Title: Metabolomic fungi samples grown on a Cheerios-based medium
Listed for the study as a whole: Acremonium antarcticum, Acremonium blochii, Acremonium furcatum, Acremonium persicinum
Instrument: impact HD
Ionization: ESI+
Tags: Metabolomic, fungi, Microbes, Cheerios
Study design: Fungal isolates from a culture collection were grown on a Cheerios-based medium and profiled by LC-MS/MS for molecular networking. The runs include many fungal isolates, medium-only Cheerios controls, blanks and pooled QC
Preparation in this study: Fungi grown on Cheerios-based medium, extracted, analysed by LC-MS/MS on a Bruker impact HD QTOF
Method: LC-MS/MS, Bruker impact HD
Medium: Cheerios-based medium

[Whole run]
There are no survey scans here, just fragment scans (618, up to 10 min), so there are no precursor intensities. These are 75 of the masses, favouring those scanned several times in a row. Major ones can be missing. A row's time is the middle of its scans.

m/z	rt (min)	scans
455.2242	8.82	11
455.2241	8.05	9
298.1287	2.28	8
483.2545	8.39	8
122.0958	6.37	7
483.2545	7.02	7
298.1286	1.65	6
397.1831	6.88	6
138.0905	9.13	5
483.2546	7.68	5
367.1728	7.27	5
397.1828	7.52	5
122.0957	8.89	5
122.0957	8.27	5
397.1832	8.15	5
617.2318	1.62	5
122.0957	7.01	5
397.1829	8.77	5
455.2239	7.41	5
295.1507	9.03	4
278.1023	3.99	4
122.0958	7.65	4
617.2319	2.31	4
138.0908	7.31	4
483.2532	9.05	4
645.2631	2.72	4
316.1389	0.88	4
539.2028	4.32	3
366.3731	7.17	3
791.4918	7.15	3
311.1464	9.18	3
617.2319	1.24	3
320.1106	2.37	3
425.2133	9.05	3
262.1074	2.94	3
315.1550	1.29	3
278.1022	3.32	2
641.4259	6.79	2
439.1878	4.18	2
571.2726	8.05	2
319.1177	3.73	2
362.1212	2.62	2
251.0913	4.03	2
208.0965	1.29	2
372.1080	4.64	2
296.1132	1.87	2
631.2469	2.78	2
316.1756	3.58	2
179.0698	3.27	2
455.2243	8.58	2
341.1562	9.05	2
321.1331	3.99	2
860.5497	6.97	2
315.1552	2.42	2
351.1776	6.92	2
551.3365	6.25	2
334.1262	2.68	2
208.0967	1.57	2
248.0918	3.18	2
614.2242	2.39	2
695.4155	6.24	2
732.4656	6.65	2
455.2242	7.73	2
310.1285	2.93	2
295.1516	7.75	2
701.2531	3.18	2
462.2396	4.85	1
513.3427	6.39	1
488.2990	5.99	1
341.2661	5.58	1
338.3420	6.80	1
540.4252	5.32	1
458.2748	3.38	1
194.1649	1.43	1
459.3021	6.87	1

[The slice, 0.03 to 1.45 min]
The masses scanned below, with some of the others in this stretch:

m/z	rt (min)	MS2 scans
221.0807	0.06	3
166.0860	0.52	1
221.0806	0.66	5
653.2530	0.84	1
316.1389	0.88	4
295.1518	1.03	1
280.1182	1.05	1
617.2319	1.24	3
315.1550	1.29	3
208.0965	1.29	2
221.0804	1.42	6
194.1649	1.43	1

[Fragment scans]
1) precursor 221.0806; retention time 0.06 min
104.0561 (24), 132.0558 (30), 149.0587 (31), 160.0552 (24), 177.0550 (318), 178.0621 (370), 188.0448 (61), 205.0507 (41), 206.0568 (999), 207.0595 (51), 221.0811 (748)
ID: Tentative: Eugenitin (C12H12O4, [M+H]+), COc1cc2oc(C)cc(=O)c2c(O)c1C, or a close isomer.
Peak assignments:
  149.0587 C9H9O2+ (loss of C3H4O2)
  177.0550 C10H9O3+ (loss of C2H4O)
  205.0507 C11H9O4+ (loss of CH4)
  221.0811 C12H13O4+ (precursor)

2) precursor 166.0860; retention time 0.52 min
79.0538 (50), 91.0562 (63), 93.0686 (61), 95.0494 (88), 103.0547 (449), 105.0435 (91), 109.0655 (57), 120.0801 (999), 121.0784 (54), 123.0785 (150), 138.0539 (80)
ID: [M+H]+ of Phenylalanine (C9H11NO2); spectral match. NC(Cc1ccccc1)C(=O)O.
Peak assignments:
  79.0538 C6H7+ (piece *c1ccccc1)
  93.0686 C7H9+ (piece *Cc1ccccc1)
  95.0494 C6H7O+ (loss of C3H5NO)
  103.0547 C8H7+ (loss of CH5NO2)
  120.0801 C8H10N+ phenylalanine immonium

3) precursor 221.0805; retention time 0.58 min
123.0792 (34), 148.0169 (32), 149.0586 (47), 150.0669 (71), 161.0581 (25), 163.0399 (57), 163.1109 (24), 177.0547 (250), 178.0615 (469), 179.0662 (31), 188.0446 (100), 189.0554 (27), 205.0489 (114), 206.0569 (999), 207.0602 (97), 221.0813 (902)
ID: [M+H]+ of C12H12O4. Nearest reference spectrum Eugenitin, O(C)c1cc2oc(C)cc(=O)c2c(O)c1C; the fit is partial, so an isomer is as likely.
Peak assignments:
  149.0586 C9H9O2+ (loss of C3H4O2)
  161.0581 C10H9O2+ (loss of C2H4O2)
  177.0547 C10H9O3+ (loss of C2H4O)
  189.0554 C11H9O3+ (loss of CH4O)
  205.0489 C11H9O4+ (loss of CH4)
  221.0813 C12H13O4+ (precursor)

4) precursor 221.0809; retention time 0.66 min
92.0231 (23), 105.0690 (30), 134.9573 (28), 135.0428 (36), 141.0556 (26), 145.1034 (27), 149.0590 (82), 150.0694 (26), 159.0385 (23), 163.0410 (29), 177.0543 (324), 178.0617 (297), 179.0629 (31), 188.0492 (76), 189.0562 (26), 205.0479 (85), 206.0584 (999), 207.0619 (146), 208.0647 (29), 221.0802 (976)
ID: [M+H]+ of C12H12O4. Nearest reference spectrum Eugenitin, COc1cc2oc(C)cc(=O)c2c(O)c1C; the fit is partial, so an isomer is as likely.
Peak assignments:
  149.0590 C9H9O2+ (loss of C3H4O2)
  177.0543 C10H9O3+ (loss of C2H4O)
  205.0479 C11H9O4+ (loss of CH4)
  221.0802 C12H13O4+ (precursor)

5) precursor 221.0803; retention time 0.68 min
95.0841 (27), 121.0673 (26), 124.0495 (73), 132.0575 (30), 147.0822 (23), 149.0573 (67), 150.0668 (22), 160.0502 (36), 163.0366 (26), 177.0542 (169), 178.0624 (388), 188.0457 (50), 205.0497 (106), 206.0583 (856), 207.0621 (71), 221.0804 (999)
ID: C12H12O4, [M+H]+: Eugenitin or an isomer (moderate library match). COc1cc2oc(C)cc(=O)c2c(O)c1C.
Peak assignments:
  177.0542 C10H9O3+ (loss of C2H4O)
  205.0497 C11H9O4+ (loss of CH4)
  221.0804 C12H13O4+ (precursor)

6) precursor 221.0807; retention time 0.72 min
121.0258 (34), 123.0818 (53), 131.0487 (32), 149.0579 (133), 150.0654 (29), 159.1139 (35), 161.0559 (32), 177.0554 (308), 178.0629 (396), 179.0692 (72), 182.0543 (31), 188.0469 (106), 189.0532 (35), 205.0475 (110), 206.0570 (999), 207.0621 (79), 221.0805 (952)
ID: C12H12O4, [M+H]+: Eugenitin or an isomer (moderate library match). c1(C)c(OC)cc2oc(C)cc(=O)c2c1O.
Peak assignments:
  177.0554 C10H9O3+ (loss of C2H4O)
  205.0475 C11H9O4+ (loss of CH4)
  221.0805 C12H13O4+ (precursor)

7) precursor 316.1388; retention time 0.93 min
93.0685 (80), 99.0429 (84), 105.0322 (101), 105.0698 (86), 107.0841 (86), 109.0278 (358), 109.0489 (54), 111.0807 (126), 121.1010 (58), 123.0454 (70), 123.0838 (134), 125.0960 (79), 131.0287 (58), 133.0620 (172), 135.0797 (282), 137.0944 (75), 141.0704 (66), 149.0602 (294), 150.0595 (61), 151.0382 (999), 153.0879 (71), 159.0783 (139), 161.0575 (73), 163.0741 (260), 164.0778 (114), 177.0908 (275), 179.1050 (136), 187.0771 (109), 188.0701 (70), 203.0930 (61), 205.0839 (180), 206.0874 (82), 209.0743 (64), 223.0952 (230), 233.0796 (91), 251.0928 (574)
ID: Best ion formula, uncertain: C14H22NO7+.
Peak assignments:
  93.0685 C7H9+
  99.0429 C5H7O2+
  105.0322 C7H5O+
  105.0698 C8H9+
  107.0841 C8H11+
  109.0278 C6H5O2+
  109.0489 C3H9O4+
  111.0807 C7H11O+
  121.1010 C9H13+
  125.0960 C8H13O+
  135.0797 C9H11O+
  137.0944 C9H13O+
  141.0704 C11H9+
  149.0602 C9H9O2+
  151.0382 C8H7O3+
  163.0741 C10H11O2+
  177.0908 C11H13O2+
  179.1050 C11H15O2+
  188.0701 C11H10NO2+
  205.0839 C12H13O3+
  223.0952 C12H15O4+ (loss of C2H7NO3)
  233.0796 C13H13O4+
  251.0928 C13H15O5+

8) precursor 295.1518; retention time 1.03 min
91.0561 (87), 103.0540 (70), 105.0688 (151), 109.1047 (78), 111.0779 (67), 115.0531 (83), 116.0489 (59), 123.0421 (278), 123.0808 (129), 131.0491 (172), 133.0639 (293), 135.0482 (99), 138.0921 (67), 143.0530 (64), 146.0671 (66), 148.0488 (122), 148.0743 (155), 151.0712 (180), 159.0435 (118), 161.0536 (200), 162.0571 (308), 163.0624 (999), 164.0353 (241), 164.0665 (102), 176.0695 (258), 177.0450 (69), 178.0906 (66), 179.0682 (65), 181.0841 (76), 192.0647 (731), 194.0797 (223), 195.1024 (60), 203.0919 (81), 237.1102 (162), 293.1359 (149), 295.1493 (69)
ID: [M+H]+ of C12H18N6O3, probably Puromycin aminonucleoside, CN(C)c1ncnc2c1ncn2C1OC(CO)C(N)C1O. This scan alone may not settle the call.
Candidates for C12H18N6O3 [M+H]+, with the chance of each:
  Puromycin aminonucleoside, CN(C)c1ncnc2c1ncn2C1OC(CO)C(N)C1O 0.73
  CN(C)c1ncnc2c1ncn2C1OC(CO)C(O)C1N 0.04
  something else 0.23
Peak assignments:
  103.0540 C8H7+
  105.0688 C8H9+
  116.0489 C8H6N+
  138.0921 C8H12NO+
  179.0682 C6H7N6O+
  203.0919 C10H11N4O+ (loss of C2H8N2O2)
  295.1493 C12H19N6O3+ (precursor)

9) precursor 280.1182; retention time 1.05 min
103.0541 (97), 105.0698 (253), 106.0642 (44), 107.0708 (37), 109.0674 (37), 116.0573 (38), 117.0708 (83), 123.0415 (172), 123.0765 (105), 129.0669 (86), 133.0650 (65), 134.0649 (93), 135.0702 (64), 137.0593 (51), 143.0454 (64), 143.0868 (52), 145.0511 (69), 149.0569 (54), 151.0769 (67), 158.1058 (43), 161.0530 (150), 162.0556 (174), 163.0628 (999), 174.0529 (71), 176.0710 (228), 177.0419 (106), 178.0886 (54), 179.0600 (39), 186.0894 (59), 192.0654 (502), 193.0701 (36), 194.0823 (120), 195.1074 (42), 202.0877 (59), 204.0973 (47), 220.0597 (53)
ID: Best ion formula, uncertain: C14H18NO5+.
Peak assignments:
  103.0541 C8H7+
  105.0698 C8H9+
  106.0642 C7H8N+
  117.0708 C9H9+
  133.0650 C9H9O+
  137.0593 C8H9O2+
  162.0556 C9H8NO2+
  176.0710 C10H10NO2+
  186.0894 C12H12NO+ (loss of C2H6O4)
  192.0654 C10H10NO3+ (loss of C4H8O2)
  194.0823 C10H12NO3+ (loss of C4H6O2)
  220.0597 C11H10NO4+ (loss of C3H8O)

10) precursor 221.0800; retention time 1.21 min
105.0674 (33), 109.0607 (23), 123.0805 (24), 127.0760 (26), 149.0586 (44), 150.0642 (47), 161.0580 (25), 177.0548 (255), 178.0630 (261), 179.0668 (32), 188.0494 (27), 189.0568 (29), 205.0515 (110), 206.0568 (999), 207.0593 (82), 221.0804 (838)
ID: C12H12O4, [M+H]+: Eugenitin or an isomer (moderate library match). COc1cc2oc(C)cc(=O)c2c(O)c1C.
Peak assignments:
  149.0586 C9H9O2+ (loss of C3H4O2)
  161.0580 C10H9O2+ (loss of C2H4O2)
  177.0548 C10H9O3+ (loss of C2H4O)
  221.0804 C12H13O4+ (precursor)

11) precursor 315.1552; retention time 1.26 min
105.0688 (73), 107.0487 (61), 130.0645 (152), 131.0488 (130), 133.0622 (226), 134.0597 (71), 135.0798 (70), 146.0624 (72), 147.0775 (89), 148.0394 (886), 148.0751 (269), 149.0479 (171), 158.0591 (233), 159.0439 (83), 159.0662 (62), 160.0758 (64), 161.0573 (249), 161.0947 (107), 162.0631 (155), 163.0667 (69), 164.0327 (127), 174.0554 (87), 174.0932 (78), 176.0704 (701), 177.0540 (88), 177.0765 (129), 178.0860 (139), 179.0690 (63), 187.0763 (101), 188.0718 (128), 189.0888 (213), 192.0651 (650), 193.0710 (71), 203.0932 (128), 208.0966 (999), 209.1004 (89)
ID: Reads as calcium adduct ion (CaC14H29NO2S+).

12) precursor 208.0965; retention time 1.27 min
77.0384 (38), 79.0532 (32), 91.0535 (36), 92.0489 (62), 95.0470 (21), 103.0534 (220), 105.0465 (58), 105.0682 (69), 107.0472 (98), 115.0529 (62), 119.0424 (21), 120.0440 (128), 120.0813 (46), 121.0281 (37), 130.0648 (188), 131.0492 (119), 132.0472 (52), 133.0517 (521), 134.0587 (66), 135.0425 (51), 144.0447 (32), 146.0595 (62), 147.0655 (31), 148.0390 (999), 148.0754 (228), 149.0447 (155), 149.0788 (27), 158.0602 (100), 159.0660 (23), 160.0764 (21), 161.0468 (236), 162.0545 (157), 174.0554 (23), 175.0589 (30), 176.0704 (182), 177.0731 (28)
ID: Likely formula C11H13NO3 ([M+H]+, ion C11H14NO3+).
Peak assignments:
  92.0489 C6H6N+
  103.0534 C8H7+
  115.0529 C9H7+ (loss of C2H7NO3)
  120.0440 C7H6NO+ (loss of C4H8O2)
  120.0813 C8H10N+ (loss of C3H4O3)
  130.0648 C9H8N+ (loss of C2H6O3)
  131.0492 C9H7O+ (loss of C2H7NO2)
  134.0587 C8H8NO+ (loss of C3H6O2)
  135.0425 C8H7O2+ (loss of C3H7NO)
  146.0595 C9H8NO+ (loss of C2H6O2)
  148.0390 C8H6NO2+ (loss of C3H8O)
  148.0754 C9H10NO+ (loss of C2H4O2)
  158.0602 C10H8NO+
  162.0545 C9H8NO2+ (loss of C2H6O)
  176.0704 C10H10NO2+ (loss of CH4O)

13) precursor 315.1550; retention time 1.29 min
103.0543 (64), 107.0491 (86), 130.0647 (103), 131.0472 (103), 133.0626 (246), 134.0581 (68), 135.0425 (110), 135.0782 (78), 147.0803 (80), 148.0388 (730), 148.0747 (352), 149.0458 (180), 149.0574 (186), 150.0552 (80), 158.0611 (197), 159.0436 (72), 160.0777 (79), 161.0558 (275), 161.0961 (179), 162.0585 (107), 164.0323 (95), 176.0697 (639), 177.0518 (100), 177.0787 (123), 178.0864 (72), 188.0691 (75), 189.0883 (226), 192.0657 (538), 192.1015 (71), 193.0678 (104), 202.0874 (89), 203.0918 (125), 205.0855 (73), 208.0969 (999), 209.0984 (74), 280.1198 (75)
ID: Reads as calcium adduct ion (CaC14H29NO2S+).

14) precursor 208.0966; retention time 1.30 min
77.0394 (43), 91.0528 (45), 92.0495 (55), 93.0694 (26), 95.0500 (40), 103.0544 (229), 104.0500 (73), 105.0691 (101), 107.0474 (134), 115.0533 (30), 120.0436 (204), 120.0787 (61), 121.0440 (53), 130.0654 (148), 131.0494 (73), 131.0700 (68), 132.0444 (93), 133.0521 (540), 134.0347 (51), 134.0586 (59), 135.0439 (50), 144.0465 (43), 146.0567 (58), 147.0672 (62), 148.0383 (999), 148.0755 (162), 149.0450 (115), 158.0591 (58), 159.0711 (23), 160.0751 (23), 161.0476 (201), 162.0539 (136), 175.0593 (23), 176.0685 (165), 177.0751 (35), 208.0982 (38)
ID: Likely formula C11H13NO3 ([M+H]+, ion C11H14NO3+).
Peak assignments:
  77.0394 C6H5+
  91.0528 C7H7+
  92.0495 C6H6N+
  95.0500 C6H7O+
  103.0544 C8H7+
  104.0500 C7H6N+
  105.0691 C8H9+
  120.0436 C7H6NO+ (loss of C4H8O2)
  130.0654 C9H8N+ (loss of C2H6O3)
  131.0494 C9H7O+ (loss of C2H7NO2)
  132.0444 C8H6NO+ (loss of C3H8O2)
  134.0586 C8H8NO+ (loss of C3H6O2)
  135.0439 C8H7O2+ (loss of C3H7NO)
  148.0383 C8H6NO2+ (loss of C3H8O)
  148.0755 C9H10NO+ (loss of C2H4O2)
  158.0591 C10H8NO+
  162.0539 C9H8NO2+ (loss of C2H6O)
  208.0982 C11H14NO3+ (precursor)

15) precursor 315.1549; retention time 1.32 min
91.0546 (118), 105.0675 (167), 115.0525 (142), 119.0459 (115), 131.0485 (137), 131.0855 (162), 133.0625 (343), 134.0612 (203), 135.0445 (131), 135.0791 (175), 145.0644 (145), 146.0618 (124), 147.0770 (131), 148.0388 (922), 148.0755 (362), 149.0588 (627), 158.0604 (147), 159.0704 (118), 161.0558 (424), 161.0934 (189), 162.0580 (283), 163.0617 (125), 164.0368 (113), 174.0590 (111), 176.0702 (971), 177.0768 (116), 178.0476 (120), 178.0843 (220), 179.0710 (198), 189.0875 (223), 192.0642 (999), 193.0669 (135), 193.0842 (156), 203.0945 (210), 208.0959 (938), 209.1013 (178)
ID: Reads as calcium adduct ion (CaC14H29NO2S+).

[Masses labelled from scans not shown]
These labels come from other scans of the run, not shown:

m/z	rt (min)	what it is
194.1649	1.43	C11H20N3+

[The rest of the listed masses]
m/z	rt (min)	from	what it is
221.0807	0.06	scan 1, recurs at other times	tentatively Eugenitin or an isomer, C12H12O4 [M+H]+ (perhaps background, or a peak's tail)
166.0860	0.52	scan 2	putatively Phenylalanine, C9H11NO2 [M+H]+
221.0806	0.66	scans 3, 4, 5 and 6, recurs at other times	tentatively Eugenitin or an isomer, C12H12O4 [M+H]+ (perhaps background, or a peak's tail)
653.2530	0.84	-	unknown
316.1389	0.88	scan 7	tentatively C14H22NO7+
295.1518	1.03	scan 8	likely Puromycin aminonucleoside, C12H18N6O3 [M+H]+
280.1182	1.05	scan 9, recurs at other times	tentatively C14H18NO5+ (perhaps background, or a peak's tail)
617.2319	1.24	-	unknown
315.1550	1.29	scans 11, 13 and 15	probably a calcium adduct ion
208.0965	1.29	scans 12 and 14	probably C11H13NO3 [M+H]+
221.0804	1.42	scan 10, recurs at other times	tentatively Eugenitin or an isomer, C12H12O4 [M+H]+ (perhaps background, or a peak's tail)